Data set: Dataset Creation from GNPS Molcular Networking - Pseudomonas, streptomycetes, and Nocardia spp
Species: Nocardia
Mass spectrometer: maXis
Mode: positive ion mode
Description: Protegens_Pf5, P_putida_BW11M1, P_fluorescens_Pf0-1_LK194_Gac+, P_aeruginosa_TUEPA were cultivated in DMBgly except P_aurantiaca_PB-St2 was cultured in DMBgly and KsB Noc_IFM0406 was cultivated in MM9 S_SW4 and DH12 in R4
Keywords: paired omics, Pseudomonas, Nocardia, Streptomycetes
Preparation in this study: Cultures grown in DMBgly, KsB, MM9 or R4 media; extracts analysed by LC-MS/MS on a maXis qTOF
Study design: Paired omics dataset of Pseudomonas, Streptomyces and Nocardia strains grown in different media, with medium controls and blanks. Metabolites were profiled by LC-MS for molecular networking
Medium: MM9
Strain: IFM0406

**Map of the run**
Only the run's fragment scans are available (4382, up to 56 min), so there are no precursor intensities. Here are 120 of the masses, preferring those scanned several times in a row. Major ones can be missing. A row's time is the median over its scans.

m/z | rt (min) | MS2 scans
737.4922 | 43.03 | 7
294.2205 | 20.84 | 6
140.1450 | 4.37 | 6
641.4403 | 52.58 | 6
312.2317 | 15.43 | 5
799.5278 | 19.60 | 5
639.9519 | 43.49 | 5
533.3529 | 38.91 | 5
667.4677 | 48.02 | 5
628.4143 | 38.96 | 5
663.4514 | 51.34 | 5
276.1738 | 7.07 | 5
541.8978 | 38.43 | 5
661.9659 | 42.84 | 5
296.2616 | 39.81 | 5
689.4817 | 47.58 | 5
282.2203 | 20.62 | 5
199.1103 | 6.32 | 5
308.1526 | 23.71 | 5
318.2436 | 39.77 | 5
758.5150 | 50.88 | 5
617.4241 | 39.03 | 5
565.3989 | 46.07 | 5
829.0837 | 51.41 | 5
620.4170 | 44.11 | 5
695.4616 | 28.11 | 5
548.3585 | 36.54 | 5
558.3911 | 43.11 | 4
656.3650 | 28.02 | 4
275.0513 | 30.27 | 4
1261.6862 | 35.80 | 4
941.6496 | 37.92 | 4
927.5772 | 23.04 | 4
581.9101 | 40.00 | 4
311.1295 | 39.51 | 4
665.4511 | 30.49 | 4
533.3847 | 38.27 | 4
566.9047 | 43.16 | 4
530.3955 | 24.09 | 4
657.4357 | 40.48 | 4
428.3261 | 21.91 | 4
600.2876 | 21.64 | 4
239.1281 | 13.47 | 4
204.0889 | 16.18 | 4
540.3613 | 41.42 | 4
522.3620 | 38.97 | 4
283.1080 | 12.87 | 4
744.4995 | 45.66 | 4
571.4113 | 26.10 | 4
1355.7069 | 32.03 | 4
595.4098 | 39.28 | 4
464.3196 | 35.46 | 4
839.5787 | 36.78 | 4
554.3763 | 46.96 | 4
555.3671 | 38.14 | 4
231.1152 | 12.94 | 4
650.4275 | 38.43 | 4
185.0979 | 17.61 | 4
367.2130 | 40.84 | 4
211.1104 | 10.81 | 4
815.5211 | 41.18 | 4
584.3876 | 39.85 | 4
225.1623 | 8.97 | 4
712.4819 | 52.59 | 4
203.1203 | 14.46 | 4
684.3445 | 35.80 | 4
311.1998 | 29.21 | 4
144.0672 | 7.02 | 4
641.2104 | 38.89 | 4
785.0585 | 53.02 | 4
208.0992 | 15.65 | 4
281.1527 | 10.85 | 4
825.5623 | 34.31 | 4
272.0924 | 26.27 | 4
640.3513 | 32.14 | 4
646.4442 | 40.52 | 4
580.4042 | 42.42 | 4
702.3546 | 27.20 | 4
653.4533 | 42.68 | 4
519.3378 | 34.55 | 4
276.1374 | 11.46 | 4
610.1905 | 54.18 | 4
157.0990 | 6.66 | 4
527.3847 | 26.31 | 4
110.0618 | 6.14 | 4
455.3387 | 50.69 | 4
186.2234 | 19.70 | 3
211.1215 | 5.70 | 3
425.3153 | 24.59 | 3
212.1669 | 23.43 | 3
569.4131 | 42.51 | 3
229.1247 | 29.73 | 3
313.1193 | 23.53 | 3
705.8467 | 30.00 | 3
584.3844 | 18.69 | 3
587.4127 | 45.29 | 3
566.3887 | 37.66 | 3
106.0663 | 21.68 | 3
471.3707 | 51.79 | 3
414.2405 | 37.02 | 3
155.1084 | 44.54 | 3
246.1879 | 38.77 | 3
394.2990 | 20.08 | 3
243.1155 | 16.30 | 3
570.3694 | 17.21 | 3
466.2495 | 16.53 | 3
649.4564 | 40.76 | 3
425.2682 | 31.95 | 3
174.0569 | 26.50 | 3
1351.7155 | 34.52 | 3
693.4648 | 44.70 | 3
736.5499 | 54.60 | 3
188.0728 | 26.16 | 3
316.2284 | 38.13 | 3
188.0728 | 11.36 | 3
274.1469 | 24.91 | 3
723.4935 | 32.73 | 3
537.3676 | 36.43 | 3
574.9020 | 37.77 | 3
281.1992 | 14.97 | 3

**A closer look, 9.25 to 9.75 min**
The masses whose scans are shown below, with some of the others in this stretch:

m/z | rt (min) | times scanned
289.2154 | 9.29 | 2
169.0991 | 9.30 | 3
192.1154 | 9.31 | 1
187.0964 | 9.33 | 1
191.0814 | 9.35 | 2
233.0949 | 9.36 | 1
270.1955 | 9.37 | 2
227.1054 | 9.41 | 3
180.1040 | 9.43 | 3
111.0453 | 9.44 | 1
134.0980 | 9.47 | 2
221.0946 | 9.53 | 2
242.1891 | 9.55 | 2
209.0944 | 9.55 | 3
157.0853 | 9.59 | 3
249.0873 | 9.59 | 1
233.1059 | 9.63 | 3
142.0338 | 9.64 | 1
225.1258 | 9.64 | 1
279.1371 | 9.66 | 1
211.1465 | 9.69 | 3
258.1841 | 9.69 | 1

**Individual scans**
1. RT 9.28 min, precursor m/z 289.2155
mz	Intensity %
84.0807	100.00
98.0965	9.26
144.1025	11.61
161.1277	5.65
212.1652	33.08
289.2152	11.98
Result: Likely formula C14H28N2O4 ([M+H]+, ion C14H29N2O4+). Class: Carboxylic acids and derivatives.
Peaks: 84.0807 = C5H10N+; 98.0965 = C6H12N+; 144.1025 = C7H14NO2+; 161.1277 = C7H17N2O2+; 212.1652 = C12H22NO2+ loss of C2H7NO2; 289.2152 = precursor

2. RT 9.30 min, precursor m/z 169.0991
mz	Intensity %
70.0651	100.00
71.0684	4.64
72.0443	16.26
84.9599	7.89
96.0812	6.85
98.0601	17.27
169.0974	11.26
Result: [M+H]+ of C8H12N2O2, probably Cyclo(-Ala-Pro), CC1N=C(O)C2CCCN2C1=O. Class: Carboxylic acids and derivatives.
Chance of each structure for C8H12N2O2 [M+H]+: Cyclo(-Ala-Pro), CC1N=C(O)C2CCCN2C1=O (0.70); not listed (0.30)
Peaks: 70.0651 = C4H8N+ pyrrolinium (proline/pyrrolidine immonium); 72.0443 = C3H6NO+ loss of C5H7NO; 96.0812 = C6H10N+ loss of C2H3NO2; 98.0601 = C5H8NO+ loss of C3H5NO; 169.0974 = precursor

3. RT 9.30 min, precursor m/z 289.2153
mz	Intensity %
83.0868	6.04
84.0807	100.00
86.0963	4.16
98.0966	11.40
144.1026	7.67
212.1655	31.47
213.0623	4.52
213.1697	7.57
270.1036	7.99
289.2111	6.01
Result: Likely formula C14H28N2O4 ([M+H]+, ion C14H29N2O4+). Class: Carboxylic acids and derivatives.
Peaks: 84.0807 = C5H10N+; 86.0963 = C5H12N+; 98.0966 = C6H12N+; 144.1026 = C7H14NO2+; 212.1655 = C12H22NO2+ loss of C2H7NO2; 289.2111 = precursor

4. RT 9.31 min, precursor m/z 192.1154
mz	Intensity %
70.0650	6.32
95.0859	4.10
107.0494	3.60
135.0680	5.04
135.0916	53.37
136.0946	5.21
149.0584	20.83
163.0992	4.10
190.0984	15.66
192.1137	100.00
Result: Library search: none. Candidate ion formulas, none certain: C10H14N3O+ 0.53. If right, neutral C10H13N3O, [M+H]+. Under C10H14N3O+: assigned ions: 135.0916 C8H11N2+, 107.0494 C7H7O+, 95.0859 C7H11+, 70.0650 C4H8N+.

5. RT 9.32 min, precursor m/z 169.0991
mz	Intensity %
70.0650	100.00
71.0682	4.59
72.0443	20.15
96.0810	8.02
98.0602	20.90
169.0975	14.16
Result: Composition C8H13N2O2+; not identified further. Class: Carboxylic acids and derivatives.
Peaks: 70.0650 = C4H8N+ loss of C4H5NO2; 72.0443 = C3H6NO+ loss of C5H7NO; 96.0810 = C6H10N+ loss of C2H3NO2; 98.0602 = C5H8NO+ loss of C3H5NO; 169.0975 = precursor

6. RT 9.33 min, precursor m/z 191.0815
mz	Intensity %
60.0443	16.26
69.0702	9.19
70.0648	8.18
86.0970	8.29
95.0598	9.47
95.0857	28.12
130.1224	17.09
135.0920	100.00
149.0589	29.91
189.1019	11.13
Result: Comes out with scan 2, and the two masses fit one molecule, C8H12N2O2, as [M+H]+ there and [M+Na]+ here. [M+Na]+ of C8H12N2O2; best candidate, uncertain: Cyclo(-Ala-Pro), CC1N=C(O)C2CCCN2C1=O. Class: Carboxylic acids and derivatives. This ion alone may not settle the call.
Peaks: 60.0443 = C2H6NO+; 69.0702 = C5H9+; 70.0648 = C4H8N+; 86.0970 = C5H12N+; 95.0598 = C5H7N2+ loss of C3H5NaO2; 95.0857 = C7H11+ loss of CHN2NaO2

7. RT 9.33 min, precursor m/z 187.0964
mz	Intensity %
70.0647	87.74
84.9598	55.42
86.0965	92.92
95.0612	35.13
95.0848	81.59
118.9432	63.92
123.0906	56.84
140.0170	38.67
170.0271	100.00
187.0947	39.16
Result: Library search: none. Formula: undetermined. Small ions: 95.0612 C5H7N2+, 70.0647 C4H8N+.

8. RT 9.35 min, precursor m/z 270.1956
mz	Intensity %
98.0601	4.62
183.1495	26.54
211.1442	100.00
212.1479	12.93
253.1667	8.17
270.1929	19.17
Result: [M+H]+ of C12H23N5O2; a weak lead is cyclo(L-Leu-Arg), CC(C)CC1NC(=O)C(CCCNC(=N)N)NC1=O or something close to it. Class: Carboxylic acids and derivatives.
Chance of each structure for C12H23N5O2 [M+H]+: cyclo(L-Leu-Arg), CC(C)CC1NC(=O)C(CCCNC(=N)N)NC1=O (0.20); CCC(C)C1NC(=O)C(CCCNC(=N)N)NC1=O (in silico) (0.08); not listed (0.72)
Peaks: 98.0601 = C5H8NO+; 183.1495 = C10H19N2O+ loss of C2H5N3O; 211.1442 = C11H19N2O2+ loss of CH5N3; 253.1667 = C12H21N4O2+ loss of NH3; 270.1929 = precursor

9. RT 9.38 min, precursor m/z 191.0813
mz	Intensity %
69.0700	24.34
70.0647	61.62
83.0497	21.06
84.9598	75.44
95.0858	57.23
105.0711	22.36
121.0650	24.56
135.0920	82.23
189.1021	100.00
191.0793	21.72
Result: Elutes with scan 2, and together they fit one molecule, C8H12N2O2, as [M+H]+ there and [M+Na]+ here. That would make the ion C8H12N2NaO2+.
Peaks: 69.0700 = C5H9+; 70.0647 = C4H8N+; 83.0497 = C5H7O+; 95.0858 = C7H11+ loss of CHN2NaO2; 105.0711 = C8H9+ loss of H3N2NaO2; 121.0650 = C8H9O+ loss of H3N2NaO; 191.0793 = precursor

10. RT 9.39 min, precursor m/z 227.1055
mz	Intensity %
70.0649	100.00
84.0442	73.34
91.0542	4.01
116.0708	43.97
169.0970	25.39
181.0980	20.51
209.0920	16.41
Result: [M+H]+ of C10H14N2O4; a weak lead is PyroGlu-Pro, O=C1CCC(C(=O)N2CCCC2C(=O)O)N1 or something close to it. Class: Carboxylic acids and derivatives.
Peaks: 70.0649 = C4H8N+; 84.0442 = C4H6NO+; 91.0542 = C7H7+; 116.0708 = C5H10NO2+; 169.0970 = C8H13N2O2+ loss of C2H2O2; 181.0980 = C9H13N2O2+ loss of CH2O2; 209.0920 = C10H13N2O3+ loss of H2O

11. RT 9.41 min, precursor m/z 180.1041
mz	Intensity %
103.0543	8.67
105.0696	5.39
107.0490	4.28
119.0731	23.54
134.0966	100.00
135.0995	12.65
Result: Likely formula C10H13NO2 ([M+H]+, ion C10H14NO2+).
Chance of each structure for C10H13NO2 [M+H]+: N-Methylphenylalanine, CNC(Cc1ccccc1)C(=O)O (0.46); not listed (0.54)
Peaks: 103.0543 = C8H7+ loss of C2H7NO2; 105.0696 = C8H9+ loss of C2H5NO2; 107.0490 = C7H7O+ loss of C3H7NO; 119.0731 = C8H9N+•; 134.0966 = C9H12N+ loss of CH2O2

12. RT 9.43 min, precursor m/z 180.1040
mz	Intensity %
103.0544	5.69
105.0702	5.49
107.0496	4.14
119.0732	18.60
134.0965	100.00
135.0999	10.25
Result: Likely formula C10H13NO2 ([M+H]+, ion C10H14NO2+).
Chance of each structure for C10H13NO2 [M+H]+: N-Methylphenylalanine, CNC(Cc1ccccc1)C(=O)O (0.46); not listed (0.54)
Peaks: 103.0544 = C8H7+ loss of C2H7NO2; 105.0702 = C8H9+ loss of C2H5NO2; 107.0496 = C7H7O+ loss of C3H7NO; 119.0732 = C8H9N+•; 134.0965 = C9H12N+ loss of CH2O2

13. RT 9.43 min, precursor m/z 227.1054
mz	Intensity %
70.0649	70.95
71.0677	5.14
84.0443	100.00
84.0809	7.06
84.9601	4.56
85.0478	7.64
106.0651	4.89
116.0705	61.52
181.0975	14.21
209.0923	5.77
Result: [M+H]+ of C10H14N2O4; a weak lead is PyroGlu-Pro, O=C1CCC(C(=O)N2CCCC2C(=O)O)N1 or something close to it. Class: Carboxylic acids and derivatives.
Peaks: 70.0649 = C4H8N+; 84.0443 = C4H6NO+; 84.0809 = C5H10N+; 106.0651 = C7H8N+; 116.0705 = C5H10NO2+; 181.0975 = C9H13N2O2+ loss of CH2O2; 209.0923 = C10H13N2O3+ loss of H2O

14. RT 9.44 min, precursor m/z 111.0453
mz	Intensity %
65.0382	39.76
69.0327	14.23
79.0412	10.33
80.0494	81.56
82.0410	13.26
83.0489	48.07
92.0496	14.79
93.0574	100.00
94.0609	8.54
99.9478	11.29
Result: Likely formula C6H6O2 ([M+H]+, ion C6H7O2+).

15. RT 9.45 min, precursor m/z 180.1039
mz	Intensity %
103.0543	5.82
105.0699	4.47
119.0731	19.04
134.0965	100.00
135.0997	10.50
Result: Likely formula C10H13NO2 ([M+H]+, ion C10H14NO2+).
Chance of each structure for C10H13NO2 [M+H]+: N-Methylphenylalanine, CNC(Cc1ccccc1)C(=O)O (0.46); not listed (0.54)
Peaks: 103.0543 = C8H7+ loss of C2H7NO2; 105.0699 = C8H9+ loss of C2H5NO2; 119.0731 = C8H9N+•; 134.0965 = C9H12N+ loss of CH2O2

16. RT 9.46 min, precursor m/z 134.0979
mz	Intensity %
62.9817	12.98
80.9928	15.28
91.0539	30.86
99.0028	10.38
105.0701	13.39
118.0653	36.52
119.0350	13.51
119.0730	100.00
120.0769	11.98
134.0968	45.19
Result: Composition C9H12N+; not identified further.
Chance of each structure for C9H13NO [M+H-H2O]+: Halostachine, CNCC(O)c1ccccc1 (0.22); not listed (0.78)
Peaks: 91.0539 = C7H7+ loss of C2H5N; 105.0701 = C8H9+ loss of CH3N; 118.0653 = C8H8N+ loss of CH4; 119.0730 = C8H9N+•; 134.0968 = precursor

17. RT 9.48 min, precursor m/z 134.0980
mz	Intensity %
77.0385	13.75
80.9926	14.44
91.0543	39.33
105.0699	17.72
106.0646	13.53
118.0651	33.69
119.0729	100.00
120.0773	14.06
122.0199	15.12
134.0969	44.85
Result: Composition C9H12N+; not identified further.
Chance of each structure for C9H13NO [M+H-H2O]+: Halostachine, CNCC(O)c1ccccc1 (0.21); not listed (0.79)
Peaks: 77.0385 = C6H5+ loss of C3H7N; 91.0543 = C7H7+ loss of C2H5N; 105.0699 = C8H9+ loss of CH3N; 106.0646 = C7H8N+ loss of C2H4; 118.0651 = C8H8N+ loss of CH4; 119.0729 = C8H9N+•; 134.0969 = precursor

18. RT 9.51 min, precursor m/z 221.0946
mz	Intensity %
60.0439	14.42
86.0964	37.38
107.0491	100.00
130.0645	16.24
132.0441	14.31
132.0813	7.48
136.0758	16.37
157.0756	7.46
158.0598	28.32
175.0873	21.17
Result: Likely formula C11H12N2O3 ([M+H]+, ion C11H13N2O3+).
Chance of each structure for C11H12N2O3 [M+H]+: Oxindolylalanine, NC(CC1C(=O)Nc2ccccc21)C(=O)O (0.19); O=C1CNC(=O)C(Cc2ccc(O)cc2)N1 (0.03); not listed (0.78)
Peaks: 60.0439 = C2H6NO+; 107.0491 = C7H7O+; 130.0645 = C9H8N+ loss of C2H5NO3; 132.0441 = C8H6NO+ loss of C3H7NO2; 132.0813 = C9H10N+ loss of C2H3NO3; 136.0758 = C8H10NO+ loss of C3H3NO2; 157.0756 = C10H9N2+ loss of CH2O2 + H2O; 158.0598 = C10H8NO+ loss of CH5NO2; 175.0873 = C10H11N2O+ loss of CH2O2

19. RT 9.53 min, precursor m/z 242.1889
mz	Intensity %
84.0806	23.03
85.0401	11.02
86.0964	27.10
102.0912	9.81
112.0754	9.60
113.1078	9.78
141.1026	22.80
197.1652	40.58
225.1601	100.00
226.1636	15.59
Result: Likely formula C12H23N3O2 ([M+H]+, ion C12H24N3O2+).
Chance of each structure for C12H23N3O2 [M+H]+: 3-(4-aminobutyl)-6-(2-methylpropyl)piperazine-2,5-dione, CC(C)CC1NC(=O)C(CCCCN)NC1=O (0.23); 3-(4-aminobutyl)-6-[(2S)-butan-2-yl]piperazine-2,5-dione, CCC(C)C1NC(=O)C(CCCCN)NC1=O (in silico) (0.10); not listed (0.67)
Peaks: 84.0806 = C5H10N+; 85.0401 = C3H5N2O+; 86.0964 = C5H12N+; 102.0912 = C5H12NO+; 112.0754 = C6H10NO+; 113.1078 = C6H13N2+; 141.1026 = C7H13N2O+; 197.1652 = C11H21N2O+ loss of CH3NO; 225.1601 = C12H21N2O2+ loss of NH3

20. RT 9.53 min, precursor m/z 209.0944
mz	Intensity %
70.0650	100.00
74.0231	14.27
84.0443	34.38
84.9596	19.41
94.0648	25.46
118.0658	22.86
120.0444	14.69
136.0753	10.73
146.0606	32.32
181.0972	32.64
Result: [M+H]+ of C10H12N2O3; best candidate, uncertain: Kynurenine, Nc1ccccc1C(=O)CC(N)C(=O)O.
Chance of each structure: Kynurenine, Nc1ccccc1C(=O)CC(N)C(=O)O as [M+H]+ (0.54); PyroGlu-Pro, O=C1CCC(C(=O)N2CCCC2C(=O)O)N1 as [M+H-H2O]+ (0.04); not listed (0.42)
Peaks: 70.0650 = C4H8N+; 74.0231 = C2H4NO2+; 84.0443 = C4H6NO+; 94.0648 = C6H8N+; 118.0658 = C8H8N+ loss of C2H5NO3; 120.0444 = C7H6NO+ loss of C3H7NO2; 136.0753 = C8H10NO+ loss of C2H3NO2; 146.0606 = C9H8NO+ loss of CH5NO2; 181.0972 = C9H13N2O2+ loss of CO

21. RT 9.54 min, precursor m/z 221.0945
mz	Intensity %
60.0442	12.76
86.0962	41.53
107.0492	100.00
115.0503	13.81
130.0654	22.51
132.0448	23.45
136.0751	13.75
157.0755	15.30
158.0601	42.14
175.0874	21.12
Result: Likely formula C11H12N2O3 ([M+H]+, ion C11H13N2O3+). This scan alone may not settle the call.
Chance of each structure for C11H12N2O3 [M+H]+: Oxindolylalanine, NC(CC1C(=O)Nc2ccccc21)C(=O)O (0.18); O=C1CNC(=O)C(Cc2ccc(O)cc2)N1 (0.03); not listed (0.79)
Peaks: 60.0442 = C2H6NO+; 107.0492 = C7H7O+; 115.0503 = C4H7N2O2+; 130.0654 = C9H8N+ loss of C2H5NO3; 132.0448 = C8H6NO+ loss of C3H7NO2; 136.0751 = C8H10NO+ loss of C3H3NO2; 157.0755 = C10H9N2+ loss of CH2O2 + H2O; 158.0601 = C10H8NO+ loss of CH5NO2; 175.0874 = C10H11N2O+ loss of CH2O2

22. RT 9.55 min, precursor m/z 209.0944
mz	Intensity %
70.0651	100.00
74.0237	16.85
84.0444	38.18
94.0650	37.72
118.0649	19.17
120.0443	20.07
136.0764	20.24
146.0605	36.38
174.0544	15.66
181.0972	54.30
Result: Likely formula C10H12N2O3 ([M+H]+, ion C10H13N2O3+).
Chance of each structure: Kynurenine, Nc1ccccc1C(=O)CC(N)C(=O)O as [M+H]+ (0.44); Cyclo(Pro-Glu), O=C(O)CCC1NC(=O)C2CCCN2C1=O as [M+H-H2O]+ (0.08); 1,7-diazatricyclo[7.3.0.03,7]dodecane-2,6,8-trione, O=C1C2CCC(=O)N2C(=O)C2CCCN12 as [M+H]+ (0.04); not listed (0.44)
Peaks: 70.0651 = C4H8N+; 74.0237 = C2H4NO2+; 84.0444 = C4H6NO+; 94.0650 = C6H8N+; 118.0649 = C8H8N+ loss of C2H5NO3; 120.0443 = C7H6NO+ loss of C3H7NO2; 136.0764 = C8H10NO+ loss of C2H3NO2; 146.0605 = C9H8NO+ loss of CH5NO2; 174.0544 = C10H8NO2+ loss of H2O + NH3; 181.0972 = C9H13N2O2+ loss of CO

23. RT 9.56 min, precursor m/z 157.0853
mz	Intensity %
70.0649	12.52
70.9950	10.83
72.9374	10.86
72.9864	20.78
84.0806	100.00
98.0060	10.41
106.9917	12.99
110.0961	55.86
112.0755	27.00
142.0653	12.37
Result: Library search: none. Formula: undetermined. Small ions: 84.0806 C5H10N+.

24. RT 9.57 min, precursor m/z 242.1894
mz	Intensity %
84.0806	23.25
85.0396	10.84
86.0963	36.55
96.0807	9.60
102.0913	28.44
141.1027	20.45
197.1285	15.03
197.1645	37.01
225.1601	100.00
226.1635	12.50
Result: Likely formula C12H23N3O2 ([M+H]+, ion C12H24N3O2+).
Chance of each structure for C12H23N3O2 [M+H]+: 3-(4-aminobutyl)-6-(2-methylpropyl)piperazine-2,5-dione, CC(C)CC1NC(=O)C(CCCCN)NC1=O (0.22); 3-(4-aminobutyl)-6-[(2S)-butan-2-yl]piperazine-2,5-dione, CCC(C)C1NC(=O)C(CCCCN)NC1=O (in silico) (0.10); not listed (0.68)
Peaks: 84.0806 = C5H10N+; 85.0396 = C3H5N2O+; 86.0963 = C5H12N+; 96.0807 = C6H10N+; 102.0913 = C5H12NO+; 141.1027 = C7H13N2O+; 197.1285 = C10H17N2O2+ loss of C2H7N; 197.1645 = C11H21N2O+ loss of CH3NO; 225.1601 = C12H21N2O2+ loss of NH3

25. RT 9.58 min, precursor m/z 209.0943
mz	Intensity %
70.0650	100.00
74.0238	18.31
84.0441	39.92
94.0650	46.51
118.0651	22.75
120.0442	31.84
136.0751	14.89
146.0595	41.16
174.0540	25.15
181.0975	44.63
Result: Composition C10H13N2O3+; not identified further.
Peaks: 70.0650 = C4H8N+; 74.0238 = C2H4NO2+; 84.0441 = C4H6NO+; 94.0650 = C6H8N+; 118.0651 = C8H8N+ loss of C2H5NO3; 120.0442 = C7H6NO+ loss of C3H7NO2; 136.0751 = C8H10NO+ loss of C2H3NO2; 146.0595 = C9H8NO+ loss of CH5NO2; 174.0540 = C10H8NO2+ loss of H2O + NH3; 181.0975 = C9H13N2O2+ loss of CO

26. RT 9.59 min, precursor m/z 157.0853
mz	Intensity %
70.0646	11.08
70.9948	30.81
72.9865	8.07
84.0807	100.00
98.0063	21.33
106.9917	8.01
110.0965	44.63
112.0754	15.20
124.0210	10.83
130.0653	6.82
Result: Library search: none. Formula: undetermined. Small ions: 84.0807 C5H10N+.

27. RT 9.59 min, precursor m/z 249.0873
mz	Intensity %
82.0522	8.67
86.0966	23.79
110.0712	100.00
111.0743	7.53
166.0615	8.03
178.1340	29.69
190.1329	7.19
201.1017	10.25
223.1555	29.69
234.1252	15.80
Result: [M+Na]+ of C10H14N2O4; a weak lead is Cyclo(Pro-Glu), O=C(O)CCC1NC(=O)C2CCCN2C1=O or something close to it. Class: Carboxylic acids and derivatives. This ion alone may not settle the call.
Peaks: 86.0966 = C5H12N+

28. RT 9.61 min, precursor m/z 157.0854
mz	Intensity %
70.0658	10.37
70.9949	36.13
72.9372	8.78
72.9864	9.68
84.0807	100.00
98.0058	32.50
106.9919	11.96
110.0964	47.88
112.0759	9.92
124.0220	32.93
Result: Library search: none. Formula: undetermined. Small ions: 84.0807 C5H10N+.

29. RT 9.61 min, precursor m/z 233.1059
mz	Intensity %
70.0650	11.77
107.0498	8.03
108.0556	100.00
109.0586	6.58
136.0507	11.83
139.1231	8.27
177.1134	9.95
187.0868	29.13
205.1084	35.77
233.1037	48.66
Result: Likely formula C11H12N4O2 ([M+H]+, ion C11H13N4O2+). Class: Carboxylic acids and derivatives.
Chance of each structure for C11H12N4O2 [M+H]+: O=C1C(=Cc2cnc[nH]2)N=C(O)C2CCCN12 (in silico) (0.21); not listed (0.79)
Peaks: 70.0650 = C4H8N+; 107.0498 = C7H7O+; 108.0556 = C5H6N3+; 136.0507 = C6H6N3O+ loss of C5H7NO; 205.1084 = C10H13N4O+ loss of CO; 233.1037 = precursor

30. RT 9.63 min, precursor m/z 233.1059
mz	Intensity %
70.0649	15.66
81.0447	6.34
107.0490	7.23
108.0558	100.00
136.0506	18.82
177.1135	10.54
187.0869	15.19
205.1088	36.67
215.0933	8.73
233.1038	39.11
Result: Likely formula C11H12N4O2 ([M+H]+, ion C11H13N4O2+). Class: Carboxylic acids and derivatives.
Chance of each structure for C11H12N4O2 [M+H]+: O=C1C(=Cc2cnc[nH]2)N=C(O)C2CCCN12 (in silico) (0.21); not listed (0.79)
Peaks: 70.0649 = C4H8N+; 81.0447 = C4H5N2+; 107.0490 = C7H7O+; 108.0558 = C5H6N3+; 136.0506 = C6H6N3O+ loss of C5H7NO; 205.1088 = C10H13N4O+ loss of CO; 215.0933 = C11H11N4O+ loss of H2O

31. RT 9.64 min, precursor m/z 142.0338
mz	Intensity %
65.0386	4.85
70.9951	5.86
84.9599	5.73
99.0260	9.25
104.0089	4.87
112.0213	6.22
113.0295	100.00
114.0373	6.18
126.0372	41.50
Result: Likely formula C6H7NOS ([M+H]+, ion C6H8NOS+).
Peaks: 65.0386 = C5H5+ loss of CH3NOS; 70.9951 = C3H3S+ loss of C3H5NO; 99.0260 = C5H7S+ loss of HNCO; 112.0213 = C5H6NS+ loss of CH2O; 114.0373 = C5H8NS+ loss of CO

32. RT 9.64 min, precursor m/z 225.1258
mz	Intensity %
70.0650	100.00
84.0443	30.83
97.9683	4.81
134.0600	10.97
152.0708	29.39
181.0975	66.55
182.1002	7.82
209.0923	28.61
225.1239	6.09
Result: Likely formula C11H16N2O3 ([M+H]+, ion C11H17N2O3+).
Peaks: 70.0650 = C4H8N+; 84.0443 = C4H6NO+; 134.0600 = C8H8NO+ loss of C3H9NO2; 152.0708 = C8H10NO2+ loss of C3H7NO; 181.0975 = C9H13N2O2+ loss of C2H4O; 209.0923 = C10H13N2O3+ loss of CH4; 225.1239 = precursor

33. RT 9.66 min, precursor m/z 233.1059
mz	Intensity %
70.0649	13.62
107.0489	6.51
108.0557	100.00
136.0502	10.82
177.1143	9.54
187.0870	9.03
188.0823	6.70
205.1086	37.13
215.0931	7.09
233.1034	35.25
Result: Likely formula C11H12N4O2 ([M+H]+, ion C11H13N4O2+). Class: Carboxylic acids and derivatives.
Chance of each structure for C11H12N4O2 [M+H]+: O=C1C(=Cc2cnc[nH]2)N=C(O)C2CCCN12 (in silico) (0.21); not listed (0.79)
Peaks: 70.0649 = C4H8N+; 107.0489 = C7H7O+; 108.0557 = C5H6N3+; 136.0502 = C6H6N3O+ loss of C5H7NO; 188.0823 = C10H10N3O+ loss of CH3NO; 205.1086 = C10H13N4O+ loss of CO; 215.0931 = C11H11N4O+ loss of H2O; 233.1034 = precursor

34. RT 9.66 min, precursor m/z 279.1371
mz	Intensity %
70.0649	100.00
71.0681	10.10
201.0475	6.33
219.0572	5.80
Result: Likely prolyltyrosine, O=C(O)C(Cc1ccc(O)cc1)NC(=O)C1CCCN1 or a close isomer (C14H18N2O4, [M+H]+). Class: Carboxylic acids and derivatives.
Peaks: 70.0649 = C4H8N+

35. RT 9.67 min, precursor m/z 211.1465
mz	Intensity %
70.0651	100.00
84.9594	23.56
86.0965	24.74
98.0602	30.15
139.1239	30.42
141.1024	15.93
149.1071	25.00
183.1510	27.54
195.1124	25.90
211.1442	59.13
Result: Likely formula C11H18N2O2 ([M+H]+, ion C11H19N2O2+). Class: Carboxylic acids and derivatives.
Chance of each structure for C11H18N2O2 [M+H]+: Cyclo(proline-leucine), CC(C)CC1NC(=O)C2CCCN2C1=O (0.44); CC(C)C1CC(=O)N2CCCC2C(=O)N1 (0.03); not listed (0.53)
Peaks: 70.0651 = C4H8N+; 86.0965 = C5H12N+; 98.0602 = C5H8NO+; 139.1239 = C8H15N2+ loss of C3H4O2; 141.1024 = C7H13N2O+ loss of C4H6O; 149.1071 = C9H13N2+ loss of C2H6O2; 195.1124 = C10H15N2O2+ loss of CH4; 211.1442 = precursor

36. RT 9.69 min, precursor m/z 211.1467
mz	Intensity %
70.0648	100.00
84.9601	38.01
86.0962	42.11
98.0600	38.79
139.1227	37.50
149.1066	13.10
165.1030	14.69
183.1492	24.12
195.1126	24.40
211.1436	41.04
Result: Likely formula C11H18N2O2 ([M+H]+, ion C11H19N2O2+). Class: Carboxylic acids and derivatives.
Chance of each structure for C11H18N2O2 [M+H]+: Cyclo(proline-leucine), CC(C)CC1NC(=O)C2CCCN2C1=O (0.39); not listed (0.61)
Peaks: 70.0648 = C4H8N+; 86.0962 = C5H12N+; 98.0600 = C5H8NO+; 139.1227 = C8H15N2+ loss of C3H4O2; 149.1066 = C9H13N2+ loss of C2H6O2; 165.1030 = C9H13N2O+ loss of C2H6O; 183.1492 = C10H19N2O+ loss of CO; 195.1126 = C10H15N2O2+ loss of CH4; 211.1436 = precursor

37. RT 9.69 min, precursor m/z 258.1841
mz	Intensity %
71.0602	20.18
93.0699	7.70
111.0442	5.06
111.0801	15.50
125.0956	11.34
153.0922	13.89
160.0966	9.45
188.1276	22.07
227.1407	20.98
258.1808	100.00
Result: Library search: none. Candidate ion formulas, none certain: C12H24N3O3+ 0.36. Mass differences fit CH5N to 227.1407. Small ions: 153.0922 C9H13O2+, 93.0699 C7H9+.

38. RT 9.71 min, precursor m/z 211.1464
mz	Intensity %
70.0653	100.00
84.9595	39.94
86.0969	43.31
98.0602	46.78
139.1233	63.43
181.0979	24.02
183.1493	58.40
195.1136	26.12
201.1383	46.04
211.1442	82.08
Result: [M+H]+ of C11H18N2O2; a weak lead is Cyclo(proline-leucine), CC(C)CC1NC(=O)C2CCCN2C1=O or something close to it. Class: Carboxylic acids and derivatives.
Peaks: 70.0653 = C4H8N+; 86.0969 = C5H12N+; 98.0602 = C5H8NO+; 139.1233 = C8H15N2+ loss of C3H4O2; 181.0979 = C9H13N2O2+ loss of C2H6; 183.1493 = C10H19N2O+ loss of CO; 195.1136 = C10H15N2O2+ loss of CH4; 211.1442 = precursor

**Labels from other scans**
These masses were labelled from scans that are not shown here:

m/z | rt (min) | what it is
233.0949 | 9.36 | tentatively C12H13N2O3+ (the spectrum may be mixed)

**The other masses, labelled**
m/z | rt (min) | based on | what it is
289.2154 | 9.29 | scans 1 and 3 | probably C14H28N2O4 [M+H]+
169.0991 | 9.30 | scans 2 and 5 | likely Cyclo(-Ala-Pro), C8H12N2O2 [M+H]+
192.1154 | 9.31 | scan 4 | unknown
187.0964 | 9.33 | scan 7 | unknown
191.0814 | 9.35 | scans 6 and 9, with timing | probably [M+Na]+ of the molecule that gives 169.0991 (likely Cyclo(-Ala-Pro))
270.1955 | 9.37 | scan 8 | tentatively cyclo(L-Leu-Arg) or an isomer, C12H23N5O2 [M+H]+
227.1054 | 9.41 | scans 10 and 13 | tentatively PyroGlu-Pro or an isomer, C10H14N2O4 [M+H]+
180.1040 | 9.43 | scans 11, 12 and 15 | probably C10H13NO2 [M+H]+
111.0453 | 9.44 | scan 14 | probably C6H6O2 [M+H]+
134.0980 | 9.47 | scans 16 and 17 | C9H12N+
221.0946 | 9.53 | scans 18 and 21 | probably C11H12N2O3 [M+H]+
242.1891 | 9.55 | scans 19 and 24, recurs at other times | probably C12H23N3O2 [M+H]+ (perhaps background, or a peak's tail)
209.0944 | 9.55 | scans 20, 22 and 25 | tentatively Kynurenine, C10H12N2O3 [M+H]+
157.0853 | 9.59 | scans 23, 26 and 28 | unknown
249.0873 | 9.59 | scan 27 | tentatively Cyclo(Pro-Glu) or an isomer, C10H14N2O4 [M+Na]+
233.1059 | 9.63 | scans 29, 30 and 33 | probably C11H12N4O2 [M+H]+
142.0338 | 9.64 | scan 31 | probably C6H7NOS [M+H]+
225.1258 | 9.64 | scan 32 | probably C11H16N2O3 [M+H]+
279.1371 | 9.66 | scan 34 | likely prolyltyrosine or an isomer, C14H18N2O4 [M+H]+
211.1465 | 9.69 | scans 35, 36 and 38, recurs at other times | tentatively Cyclo(proline-leucine) or an isomer, C11H18N2O2 [M+H]+ (perhaps background, or a peak's tail)
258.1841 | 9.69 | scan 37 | unknown

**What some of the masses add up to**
- At 9.30 min, 2 masses probably come from one molecule, likely Cyclo(-Ala-Pro) (C8H12N2O2): 169.0991 [M+H]+ and 191.0814 [M+Na]+.